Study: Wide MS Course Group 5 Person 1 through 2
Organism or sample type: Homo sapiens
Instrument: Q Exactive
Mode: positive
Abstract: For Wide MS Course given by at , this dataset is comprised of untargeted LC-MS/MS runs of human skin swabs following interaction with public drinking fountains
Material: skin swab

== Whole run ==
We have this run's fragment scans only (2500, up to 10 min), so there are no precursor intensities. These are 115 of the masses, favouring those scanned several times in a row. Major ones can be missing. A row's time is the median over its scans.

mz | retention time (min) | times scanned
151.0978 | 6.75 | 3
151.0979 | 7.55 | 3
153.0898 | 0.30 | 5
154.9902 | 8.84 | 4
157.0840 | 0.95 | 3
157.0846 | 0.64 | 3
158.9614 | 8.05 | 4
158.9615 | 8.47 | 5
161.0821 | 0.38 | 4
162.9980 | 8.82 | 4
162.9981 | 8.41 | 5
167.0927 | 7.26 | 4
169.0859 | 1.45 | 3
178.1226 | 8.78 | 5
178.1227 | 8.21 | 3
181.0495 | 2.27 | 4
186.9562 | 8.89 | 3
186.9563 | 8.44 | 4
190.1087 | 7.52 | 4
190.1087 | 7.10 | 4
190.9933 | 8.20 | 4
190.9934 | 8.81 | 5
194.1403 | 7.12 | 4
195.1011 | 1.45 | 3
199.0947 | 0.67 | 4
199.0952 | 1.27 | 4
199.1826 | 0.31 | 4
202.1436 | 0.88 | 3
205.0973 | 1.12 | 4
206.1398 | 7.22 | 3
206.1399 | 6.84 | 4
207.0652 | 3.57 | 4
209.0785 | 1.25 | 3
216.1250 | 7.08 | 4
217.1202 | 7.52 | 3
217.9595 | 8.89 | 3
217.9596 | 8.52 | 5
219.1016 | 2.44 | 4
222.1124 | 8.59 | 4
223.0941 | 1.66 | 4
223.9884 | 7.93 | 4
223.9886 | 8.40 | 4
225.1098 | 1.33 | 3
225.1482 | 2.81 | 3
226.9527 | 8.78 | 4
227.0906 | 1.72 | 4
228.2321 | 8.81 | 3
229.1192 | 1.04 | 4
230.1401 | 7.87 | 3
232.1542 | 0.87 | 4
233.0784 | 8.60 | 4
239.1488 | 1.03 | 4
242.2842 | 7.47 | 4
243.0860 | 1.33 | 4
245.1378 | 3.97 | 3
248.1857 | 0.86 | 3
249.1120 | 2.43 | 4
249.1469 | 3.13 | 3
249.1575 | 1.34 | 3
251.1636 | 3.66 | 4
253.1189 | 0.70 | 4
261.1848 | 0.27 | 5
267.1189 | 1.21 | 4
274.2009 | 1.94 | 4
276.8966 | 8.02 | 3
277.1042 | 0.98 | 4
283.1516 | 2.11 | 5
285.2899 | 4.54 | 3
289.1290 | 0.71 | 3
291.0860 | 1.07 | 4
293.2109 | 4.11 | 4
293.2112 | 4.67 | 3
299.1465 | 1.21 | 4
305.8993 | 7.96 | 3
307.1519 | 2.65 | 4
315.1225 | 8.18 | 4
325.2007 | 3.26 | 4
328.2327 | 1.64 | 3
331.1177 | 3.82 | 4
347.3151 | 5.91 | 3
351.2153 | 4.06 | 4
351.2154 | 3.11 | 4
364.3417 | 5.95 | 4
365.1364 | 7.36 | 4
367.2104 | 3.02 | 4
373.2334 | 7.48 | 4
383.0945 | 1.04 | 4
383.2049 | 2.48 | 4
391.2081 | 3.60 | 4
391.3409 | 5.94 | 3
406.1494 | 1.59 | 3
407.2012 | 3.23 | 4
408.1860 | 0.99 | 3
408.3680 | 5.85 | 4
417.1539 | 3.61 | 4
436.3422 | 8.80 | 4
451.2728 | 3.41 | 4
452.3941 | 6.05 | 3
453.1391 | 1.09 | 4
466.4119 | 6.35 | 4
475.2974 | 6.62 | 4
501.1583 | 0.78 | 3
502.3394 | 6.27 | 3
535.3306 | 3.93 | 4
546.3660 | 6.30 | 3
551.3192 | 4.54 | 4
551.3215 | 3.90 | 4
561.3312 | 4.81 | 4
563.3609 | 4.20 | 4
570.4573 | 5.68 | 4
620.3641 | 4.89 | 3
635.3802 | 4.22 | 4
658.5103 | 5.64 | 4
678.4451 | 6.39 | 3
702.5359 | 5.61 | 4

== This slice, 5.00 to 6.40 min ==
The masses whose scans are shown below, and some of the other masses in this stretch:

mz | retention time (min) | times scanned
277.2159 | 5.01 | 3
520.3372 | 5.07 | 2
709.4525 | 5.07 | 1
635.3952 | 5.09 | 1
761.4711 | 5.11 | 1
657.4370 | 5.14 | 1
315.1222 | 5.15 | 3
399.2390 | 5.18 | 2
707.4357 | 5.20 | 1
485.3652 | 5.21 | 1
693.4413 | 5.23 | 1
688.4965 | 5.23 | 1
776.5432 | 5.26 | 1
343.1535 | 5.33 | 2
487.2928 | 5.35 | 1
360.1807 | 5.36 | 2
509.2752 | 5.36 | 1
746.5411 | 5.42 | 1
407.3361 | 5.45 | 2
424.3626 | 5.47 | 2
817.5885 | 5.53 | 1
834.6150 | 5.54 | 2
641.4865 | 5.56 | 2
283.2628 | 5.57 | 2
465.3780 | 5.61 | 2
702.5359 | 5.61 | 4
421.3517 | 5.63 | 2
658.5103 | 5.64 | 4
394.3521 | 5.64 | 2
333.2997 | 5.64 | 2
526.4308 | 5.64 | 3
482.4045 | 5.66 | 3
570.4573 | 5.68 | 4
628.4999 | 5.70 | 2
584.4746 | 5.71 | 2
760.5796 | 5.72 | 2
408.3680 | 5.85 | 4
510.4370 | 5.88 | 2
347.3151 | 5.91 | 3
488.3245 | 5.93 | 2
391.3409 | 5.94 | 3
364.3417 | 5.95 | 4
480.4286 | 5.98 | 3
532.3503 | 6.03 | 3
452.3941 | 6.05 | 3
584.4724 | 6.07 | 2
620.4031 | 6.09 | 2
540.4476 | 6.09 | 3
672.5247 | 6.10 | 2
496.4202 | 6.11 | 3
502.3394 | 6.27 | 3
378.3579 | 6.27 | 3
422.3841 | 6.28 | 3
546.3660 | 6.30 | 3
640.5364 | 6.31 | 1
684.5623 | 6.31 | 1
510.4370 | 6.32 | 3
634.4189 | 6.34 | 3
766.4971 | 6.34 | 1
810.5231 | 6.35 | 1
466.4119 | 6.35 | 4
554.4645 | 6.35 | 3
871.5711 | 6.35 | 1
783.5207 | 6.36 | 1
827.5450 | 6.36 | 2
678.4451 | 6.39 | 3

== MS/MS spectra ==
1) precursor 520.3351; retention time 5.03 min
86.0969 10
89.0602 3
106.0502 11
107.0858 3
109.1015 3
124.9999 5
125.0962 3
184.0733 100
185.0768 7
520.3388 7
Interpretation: Fragments with one fitting formula: 106.0502 C3H8NO3+, 86.0969 C5H12N+.

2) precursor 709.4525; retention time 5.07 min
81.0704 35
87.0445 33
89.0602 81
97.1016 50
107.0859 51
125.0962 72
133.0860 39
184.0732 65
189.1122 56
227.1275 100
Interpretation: Ranked ion formulas (unconfirmed): C39H65O11+ 0.65. If right, neutral C39H64O11, [M+H]+. Assuming C39H65O11+: fragments: 227.1275 C12H19O4+, 189.1122 C9H17O4+, 107.0859 C8H11+, 97.1016 C7H13+, 87.0445 C4H7O2+, 81.0704 C6H9+.

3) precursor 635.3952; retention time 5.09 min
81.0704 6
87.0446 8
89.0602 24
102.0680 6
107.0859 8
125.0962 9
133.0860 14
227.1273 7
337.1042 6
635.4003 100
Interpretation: Fragments with one fitting formula: 133.0860 C6H13O3+, 107.0859 C8H11+, 89.0602 C4H9O2+, 87.0446 C4H7O2+, 81.0704 C6H9+. Possible markers: 133.0860 (polyethylene glycol unit), 89.0602 (polyethylene glycol unit).

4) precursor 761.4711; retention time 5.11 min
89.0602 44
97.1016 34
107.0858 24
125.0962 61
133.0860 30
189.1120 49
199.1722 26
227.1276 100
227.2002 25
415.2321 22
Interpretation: Fragments with one fitting formula: 133.0860 C6H13O3+, 107.0858 C8H11+, 97.1016 C7H13+, 89.0602 C4H9O2+. Possible markers: 133.0860 (polyethylene glycol unit), 89.0602 (polyethylene glycol unit).

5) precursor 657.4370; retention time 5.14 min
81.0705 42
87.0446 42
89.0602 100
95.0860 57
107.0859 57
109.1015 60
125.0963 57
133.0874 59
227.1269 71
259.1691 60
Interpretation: Ranked ion formulas (unconfirmed): C39H61O8+ 0.63; C31H67N2O8P2+ 0.11. If right, neutral C39H60O8, [M+H]+. Assuming C39H61O8+: fragment formulas: 259.1691 C17H23O2+, 227.1269 C12H19O4+, 109.1015 C8H13+, 107.0859 C8H11+, 95.0860 C7H11+, 87.0446 C4H7O2+, 81.0705 C6H9+.

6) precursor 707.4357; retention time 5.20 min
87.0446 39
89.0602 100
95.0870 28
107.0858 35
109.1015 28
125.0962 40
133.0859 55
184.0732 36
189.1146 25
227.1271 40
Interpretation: Ranked ion formulas (unconfirmed): C39H63O11+ 0.53. If right, neutral C39H62O11, [M+H]+. Assuming C39H63O11+: assigned product ions: 227.1271 C12H19O4+, 109.1015 C8H13+, 107.0858 C8H11+, 87.0446 C4H7O2+.

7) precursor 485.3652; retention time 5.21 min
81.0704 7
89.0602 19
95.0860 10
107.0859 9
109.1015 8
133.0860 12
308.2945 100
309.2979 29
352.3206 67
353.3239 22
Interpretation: Fragments with one fitting formula: 133.0860 C6H13O3+, 109.1015 C8H13+, 107.0859 C8H11+, 95.0860 C7H11+, 89.0602 C4H9O2+, 81.0704 C6H9+. Possible markers: 89.0602 (polyethylene glycol unit).

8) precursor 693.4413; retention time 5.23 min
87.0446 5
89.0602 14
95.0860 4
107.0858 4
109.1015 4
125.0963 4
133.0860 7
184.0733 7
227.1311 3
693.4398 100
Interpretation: Fragments with one fitting formula: 133.0860 C6H13O3+, 109.1015 C8H13+, 107.0858 C8H11+, 95.0860 C7H11+, 89.0602 C4H9O2+, 87.0446 C4H7O2+. Possible markers: 133.0860 (polyethylene glycol unit), 89.0602 (polyethylene glycol unit).

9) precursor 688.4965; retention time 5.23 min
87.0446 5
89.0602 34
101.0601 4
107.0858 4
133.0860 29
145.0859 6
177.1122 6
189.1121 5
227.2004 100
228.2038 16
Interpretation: Fragments with one fitting formula: 145.0859 C7H13O3+, 133.0860 C6H13O3+, 89.0602 C4H9O2+, 87.0446 C4H7O2+. Possible markers: 133.0860 (polyethylene glycol unit), 89.0602 (polyethylene glycol unit). Ranked ion formulas (unconfirmed): C37H70NO10+ 0.21.

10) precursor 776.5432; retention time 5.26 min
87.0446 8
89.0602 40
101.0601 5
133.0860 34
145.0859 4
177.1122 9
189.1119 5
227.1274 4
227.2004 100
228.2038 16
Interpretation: Fragments with one fitting formula: 133.0860 C6H13O3+, 89.0602 C4H9O2+, 87.0446 C4H7O2+. Possible markers: 133.0860 (polyethylene glycol unit), 89.0602 (polyethylene glycol unit).

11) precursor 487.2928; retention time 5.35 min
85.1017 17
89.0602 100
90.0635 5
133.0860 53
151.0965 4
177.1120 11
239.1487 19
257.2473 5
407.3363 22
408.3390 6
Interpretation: Tentatively C12-alkyl-5-ethoxy-sulfate, CCCCCCCCCCCCOCCOCCOCCOCCOCCOS(=O)(=O)O or a related isomer (C22H46O9S, [M+H]+).
Peak formulas, by exact mass: 407.3363 = C22H47O6+; 257.2473 = C16H33O2+; 239.1487 = C10H23O6+; 177.1120 = C8H17O4+; 151.0965 = C6H15O4+; 133.0860 = C6H13O3+; 89.0602 = C4H9O2+; 85.1017 = C6H13+

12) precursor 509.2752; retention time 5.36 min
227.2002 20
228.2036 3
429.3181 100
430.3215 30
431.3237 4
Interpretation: Comes out with scan 11, and the two masses fit one molecule, C22H46O9S, as [M+H]+ there and [M+Na]+ here. Tentatively C12-alkyl-5-ethoxy-sulfate, CCCCCCCCCCCCOCCOCCOCCOCCOCCOS(=O)(=O)O or a related isomer (C22H46O9S, [M+Na]+).
Peak formulas, by exact mass: 429.3181 = C22H46NaO6+; 227.2002 = C14H27O2+

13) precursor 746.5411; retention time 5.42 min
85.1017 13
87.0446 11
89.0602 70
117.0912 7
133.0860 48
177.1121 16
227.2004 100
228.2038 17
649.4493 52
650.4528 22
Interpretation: Fragments with one fitting formula: 133.0860 C6H13O3+, 117.0912 C6H13O2+, 89.0602 C4H9O2+, 87.0446 C4H7O2+, 85.1017 C6H13+. Possible markers: 133.0860 (polyethylene glycol unit), 89.0602 (polyethylene glycol unit).

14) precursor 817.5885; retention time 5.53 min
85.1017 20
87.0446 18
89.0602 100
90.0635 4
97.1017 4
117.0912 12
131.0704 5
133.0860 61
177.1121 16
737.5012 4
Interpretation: Tentative composition C41H85O15+.
Ranked candidates for C41H84O15 [M+H]+: 0.43 CCCCCCCCCCCCCOCCOCCOCCOCCOCCOCCOCCOCCOCCOCCOCCOCCOCCOCCO; 0.57 not listed
Peak formulas, by exact mass: 177.1121 = C8H17O4+; 133.0860 = C6H13O3+; 131.0704 = C6H11O3+; 117.0912 = C6H13O2+; 89.0602 = C4H9O2+; 87.0446 = C4H7O2+; 85.1017 = C6H13+

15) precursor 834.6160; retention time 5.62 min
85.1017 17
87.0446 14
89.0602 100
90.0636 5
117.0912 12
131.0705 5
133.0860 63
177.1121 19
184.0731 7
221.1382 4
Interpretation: Tentatively CCCCCCCCCCCCCOCCOCCOCCOCCOCCOCCOCCOCCOCCOCCOCCOCCOCCOCCO or a related isomer (C41H84O15, [M+NH4]+).
Ranked candidates for C41H84O15 [M+NH4]+: 0.37 CCCCCCCCCCCCCOCCOCCOCCOCCOCCOCCOCCOCCOCCOCCOCCOCCOCCOCCO; 0.05 CC(C)CCCCCCCCCCOCCOCCOCCOCCOCCOCCOCCOCCOCCOCCOCCOCCOCCOCCO; 0.58 not listed
Peak formulas, by exact mass: 221.1382 = C10H21O5+; 177.1121 = C8H17O4+; 133.0860 = C6H13O3+; 131.0705 = C6H11O3+; 117.0912 = C6H13O2+; 89.0602 = C4H9O2+; 87.0446 = C4H7O2+; 85.1017 = C6H13+

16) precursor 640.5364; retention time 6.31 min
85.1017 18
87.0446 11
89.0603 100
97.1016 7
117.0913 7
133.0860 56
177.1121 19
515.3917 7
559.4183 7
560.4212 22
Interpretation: C34H74NO9+; most likely C34H70O9 as [M+NH4]+. No structure assigned. Class: Organooxygen compounds.
Ranked candidates for C34H70O9 [M+NH4]+: 0.29 CCCCCCCCCCCCCCCCCCOCCOCCOCCOCCOCCOCCOCCOCCO; 0.07 CCCCCCCCCCCCCCCOCC(C)OCC(C)OCC(C)OCCOCCOCCOCCOCCO; 0.04 CCCCCCCCCCCCCCCCOCC(C)OCC(C)OCCOCCOCCOCCOCCOCCO; 0.60 not listed
Peak formulas, by exact mass: 117.0913 = C6H13O2+; 97.1016 = C7H13+; 87.0446 = C4H7O2+; 85.1017 = C6H13+

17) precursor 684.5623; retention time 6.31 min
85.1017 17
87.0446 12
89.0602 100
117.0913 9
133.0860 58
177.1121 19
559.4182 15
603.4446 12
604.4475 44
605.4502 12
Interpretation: C36H78NO10+; most likely C36H74O10 as [M+NH4]+. No structure assigned.
Ranked candidates for C36H74O10 [M+NH4]+: 0.44 CCCCCCCCCCCCCCCCCCOCCOCCOCCOCCOCCOCCOCCOCCOCCO; 0.56 not listed
Peak formulas, by exact mass: 117.0913 = C6H13O2+; 87.0446 = C4H7O2+; 85.1017 = C6H13+

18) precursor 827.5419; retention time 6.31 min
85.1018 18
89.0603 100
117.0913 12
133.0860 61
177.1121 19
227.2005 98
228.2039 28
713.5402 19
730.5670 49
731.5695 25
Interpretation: Fragments with one fitting formula: 133.0860 C6H13O3+, 117.0913 C6H13O2+, 89.0603 C4H9O2+, 85.1018 C6H13+. Possible markers: 133.0860 (polyethylene glycol unit), 89.0603 (polyethylene glycol unit).

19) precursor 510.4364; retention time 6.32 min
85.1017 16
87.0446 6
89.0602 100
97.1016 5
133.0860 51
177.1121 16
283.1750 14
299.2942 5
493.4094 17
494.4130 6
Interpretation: Tentatively CCCCCCCCCCCCCCCOCCOCCOCCOCCOCCOCCO or a related isomer (C27H56O7, [M+NH4]+).
Peak formulas, by exact mass: 493.4094 = C27H57O7+; 283.1750 = C12H27O7+; 97.1016 = C7H13+; 87.0446 = C4H7O2+; 85.1017 = C6H13+

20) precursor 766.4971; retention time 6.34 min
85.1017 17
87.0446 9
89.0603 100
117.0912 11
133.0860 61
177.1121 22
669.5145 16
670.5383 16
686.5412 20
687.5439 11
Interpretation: Precursor loses SO3 to 686.5412. Fragments with one fitting formula: 133.0860 C6H13O3+, 117.0912 C6H13O2+, 89.0603 C4H9O2+, 87.0446 C4H7O2+, 85.1017 C6H13+. Possible markers: 133.0860 (polyethylene glycol unit), 89.0603 (polyethylene glycol unit).

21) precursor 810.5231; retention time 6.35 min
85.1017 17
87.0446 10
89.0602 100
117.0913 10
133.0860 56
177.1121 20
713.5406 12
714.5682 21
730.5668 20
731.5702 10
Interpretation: Precursor loses SO3 to 730.5668. Fragments with one fitting formula: 133.0860 C6H13O3+, 117.0913 C6H13O2+, 89.0602 C4H9O2+, 87.0446 C4H7O2+, 85.1017 C6H13+. Possible markers: 133.0860 (polyethylene glycol unit), 89.0602 (polyethylene glycol unit).

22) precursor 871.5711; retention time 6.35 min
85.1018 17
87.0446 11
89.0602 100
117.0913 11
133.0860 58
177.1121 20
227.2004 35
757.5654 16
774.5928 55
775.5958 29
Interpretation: Fragments with one fitting formula: 133.0860 C6H13O3+, 117.0913 C6H13O2+, 89.0602 C4H9O2+, 87.0446 C4H7O2+, 85.1018 C6H13+. Possible markers: 133.0860 (polyethylene glycol unit), 89.0602 (polyethylene glycol unit).

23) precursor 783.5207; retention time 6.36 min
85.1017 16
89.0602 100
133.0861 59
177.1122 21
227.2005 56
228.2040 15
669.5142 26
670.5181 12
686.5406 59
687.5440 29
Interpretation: Fragments with one fitting formula: 133.0861 C6H13O3+, 89.0602 C4H9O2+, 85.1017 C6H13+. Possible markers: 133.0861 (polyethylene glycol unit), 89.0602 (polyethylene glycol unit).

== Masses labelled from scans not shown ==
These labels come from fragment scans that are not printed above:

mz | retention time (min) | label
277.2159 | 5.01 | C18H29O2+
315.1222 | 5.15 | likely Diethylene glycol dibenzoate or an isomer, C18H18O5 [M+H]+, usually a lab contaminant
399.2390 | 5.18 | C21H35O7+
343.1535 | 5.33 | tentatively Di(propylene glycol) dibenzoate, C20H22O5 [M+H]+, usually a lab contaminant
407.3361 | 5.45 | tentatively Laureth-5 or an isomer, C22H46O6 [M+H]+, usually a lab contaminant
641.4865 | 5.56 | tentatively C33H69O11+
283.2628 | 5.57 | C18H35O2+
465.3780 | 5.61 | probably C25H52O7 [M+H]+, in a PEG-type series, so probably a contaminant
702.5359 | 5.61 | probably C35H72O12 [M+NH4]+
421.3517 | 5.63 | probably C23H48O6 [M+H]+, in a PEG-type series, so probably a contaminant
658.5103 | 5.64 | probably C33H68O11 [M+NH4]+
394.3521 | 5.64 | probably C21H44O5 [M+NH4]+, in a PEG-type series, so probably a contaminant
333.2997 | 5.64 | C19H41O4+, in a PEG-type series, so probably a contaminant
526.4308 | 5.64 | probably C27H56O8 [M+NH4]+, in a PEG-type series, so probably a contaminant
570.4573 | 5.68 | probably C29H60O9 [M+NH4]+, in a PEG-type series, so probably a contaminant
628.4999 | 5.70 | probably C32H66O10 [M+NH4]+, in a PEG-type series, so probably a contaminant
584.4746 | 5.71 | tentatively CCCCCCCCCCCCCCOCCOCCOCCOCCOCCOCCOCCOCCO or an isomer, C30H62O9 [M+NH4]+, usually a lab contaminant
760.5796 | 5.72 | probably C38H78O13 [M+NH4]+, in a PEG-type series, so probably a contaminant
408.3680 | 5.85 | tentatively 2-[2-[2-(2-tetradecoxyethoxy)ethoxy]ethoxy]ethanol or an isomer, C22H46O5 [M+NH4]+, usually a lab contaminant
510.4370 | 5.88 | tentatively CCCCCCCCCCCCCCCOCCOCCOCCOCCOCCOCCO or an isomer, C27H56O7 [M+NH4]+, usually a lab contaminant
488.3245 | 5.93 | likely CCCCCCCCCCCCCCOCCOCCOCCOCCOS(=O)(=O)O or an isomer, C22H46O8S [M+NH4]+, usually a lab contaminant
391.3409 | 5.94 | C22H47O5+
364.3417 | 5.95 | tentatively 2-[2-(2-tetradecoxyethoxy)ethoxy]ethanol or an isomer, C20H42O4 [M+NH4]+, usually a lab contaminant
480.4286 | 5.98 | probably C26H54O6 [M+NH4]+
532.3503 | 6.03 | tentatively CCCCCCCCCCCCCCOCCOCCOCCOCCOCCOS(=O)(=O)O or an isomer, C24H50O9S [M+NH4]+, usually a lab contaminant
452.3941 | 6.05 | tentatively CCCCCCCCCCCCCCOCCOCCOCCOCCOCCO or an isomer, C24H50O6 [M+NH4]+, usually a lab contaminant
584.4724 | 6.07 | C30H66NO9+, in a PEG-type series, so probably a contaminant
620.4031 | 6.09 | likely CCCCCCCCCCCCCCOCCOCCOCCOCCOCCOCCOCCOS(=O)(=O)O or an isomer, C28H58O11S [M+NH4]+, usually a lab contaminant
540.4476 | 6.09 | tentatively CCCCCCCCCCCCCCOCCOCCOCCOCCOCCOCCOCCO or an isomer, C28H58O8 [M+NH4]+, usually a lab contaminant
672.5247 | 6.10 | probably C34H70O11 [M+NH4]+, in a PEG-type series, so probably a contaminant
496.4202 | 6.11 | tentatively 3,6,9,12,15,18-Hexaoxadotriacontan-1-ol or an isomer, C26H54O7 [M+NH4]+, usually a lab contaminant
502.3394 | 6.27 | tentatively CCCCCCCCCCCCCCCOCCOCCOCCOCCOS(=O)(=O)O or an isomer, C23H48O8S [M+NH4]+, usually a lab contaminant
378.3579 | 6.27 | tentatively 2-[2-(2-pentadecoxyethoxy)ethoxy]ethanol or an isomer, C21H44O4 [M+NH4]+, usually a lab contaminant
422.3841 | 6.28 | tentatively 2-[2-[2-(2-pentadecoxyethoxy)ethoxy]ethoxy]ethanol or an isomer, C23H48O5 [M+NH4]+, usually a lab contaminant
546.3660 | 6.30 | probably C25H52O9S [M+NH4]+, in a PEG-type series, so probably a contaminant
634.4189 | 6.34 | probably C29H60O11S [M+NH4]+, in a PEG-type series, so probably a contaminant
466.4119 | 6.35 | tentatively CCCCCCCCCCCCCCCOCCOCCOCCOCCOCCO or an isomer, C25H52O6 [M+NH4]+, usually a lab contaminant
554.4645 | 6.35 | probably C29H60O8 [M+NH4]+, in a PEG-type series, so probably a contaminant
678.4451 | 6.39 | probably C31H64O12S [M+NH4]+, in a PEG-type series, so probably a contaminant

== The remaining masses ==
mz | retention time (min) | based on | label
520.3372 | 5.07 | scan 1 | unlabelled
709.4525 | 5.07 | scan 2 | unlabelled
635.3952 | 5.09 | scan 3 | unlabelled
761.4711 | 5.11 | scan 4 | unlabelled
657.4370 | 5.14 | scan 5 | unlabelled
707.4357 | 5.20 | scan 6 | unlabelled
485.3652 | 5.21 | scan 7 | unlabelled
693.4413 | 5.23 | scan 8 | unlabelled
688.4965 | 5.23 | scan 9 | unlabelled
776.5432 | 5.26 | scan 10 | unlabelled
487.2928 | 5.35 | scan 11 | tentatively C12-alkyl-5-ethoxy-sulfate or an isomer, C22H46O9S [M+H]+, usually a lab contaminant
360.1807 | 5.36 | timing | probably [M+NH4]+ of the molecule that gives 343.1535 (tentatively Di(propylene glycol) dibenzoate), usually a lab contaminant
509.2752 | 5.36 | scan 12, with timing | probably [M+Na]+ of the molecule that gives 487.2928 (tentatively C12-alkyl-5-ethoxy-sulfate or an isomer), usually a lab contaminant
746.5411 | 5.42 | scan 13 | unlabelled
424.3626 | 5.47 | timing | probably [M+NH4]+ of the molecule that gives 407.3361 (tentatively Laureth-5 or an isomer), usually a lab contaminant
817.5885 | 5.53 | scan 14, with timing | probably [M+H]+ of the molecule that gives 834.6150 (C41H84O15), usually a lab contaminant
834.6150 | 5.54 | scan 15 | tentatively CCCCCCCCCCCCCOCCOCCOCCOCCOCCOCCOCCOCCOCCOCCOCCOCCOCCOCCO or an isomer, C41H84O15 [M+NH4]+, usually a lab contaminant
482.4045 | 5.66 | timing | probably [M+NH4]+ of the molecule that gives 465.3780 (C25H52O7), in a PEG-type series, so probably a contaminant
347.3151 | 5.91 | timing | probably [M+H]+ of the molecule that gives 364.3417 (tentatively 2-[2-(2-tetradecoxyethoxy)ethoxy]ethanol or an isomer), usually a lab contaminant
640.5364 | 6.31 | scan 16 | probably C34H70O9 [M+NH4]+
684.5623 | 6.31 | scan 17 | probably C36H74O10 [M+NH4]+
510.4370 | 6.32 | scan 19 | tentatively CCCCCCCCCCCCCCCOCCOCCOCCOCCOCCOCCO or an isomer, C27H56O7 [M+NH4]+, usually a lab contaminant
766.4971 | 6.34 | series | likely an ethoxylated polymer, one of a series 44.026 Da apart in neutral mass
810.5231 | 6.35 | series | likely an ethoxylated polymer, one of a series 44.026 Da apart in neutral mass
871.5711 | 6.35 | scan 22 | unlabelled
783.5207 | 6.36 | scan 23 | unlabelled
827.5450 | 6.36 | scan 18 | unlabelled

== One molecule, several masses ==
- At 5.33 min, 2 masses probably come from one molecule, tentatively Di(propylene glycol) dibenzoate (C20H22O5), usually a lab contaminant: 343.1535 [M+H]+ and 360.1807 [M+NH4]+.
- At 5.35 min, 2 masses probably come from one molecule, tentatively C12-alkyl-5-ethoxy-sulfate or an isomer (C22H46O9S), usually a lab contaminant: 487.2928 [M+H]+ and 509.2752 [M+Na]+.
- At 5.45 min, 2 masses probably come from one molecule, tentatively Laureth-5 or an isomer (C22H46O6), usually a lab contaminant: 407.3361 [M+H]+ and 424.3626 [M+NH4]+.
- At 5.54 min, 2 masses probably come from one molecule, tentatively CCCCCCCCCCCCCOCCOCCOCCOCCOCCOCCOCCOCCOCCOCCOCCOCCOCCOCCO or an isomer (C41H84O15), usually a lab contaminant: 834.6150 [M+NH4]+ and 817.5885 [M+H]+.
- At 5.61 min, 2 masses probably come from one molecule, C25H52O7, in a PEG-type series, so probably a contaminant: 465.3780 [M+H]+ and 482.4045 [M+NH4]+.
- At 5.95 min, 2 masses probably come from one molecule, tentatively 2-[2-(2-tetradecoxyethoxy)ethoxy]ethanol or an isomer (C20H42O4), usually a lab contaminant: 364.3417 [M+NH4]+ and 347.3151 [M+H]+.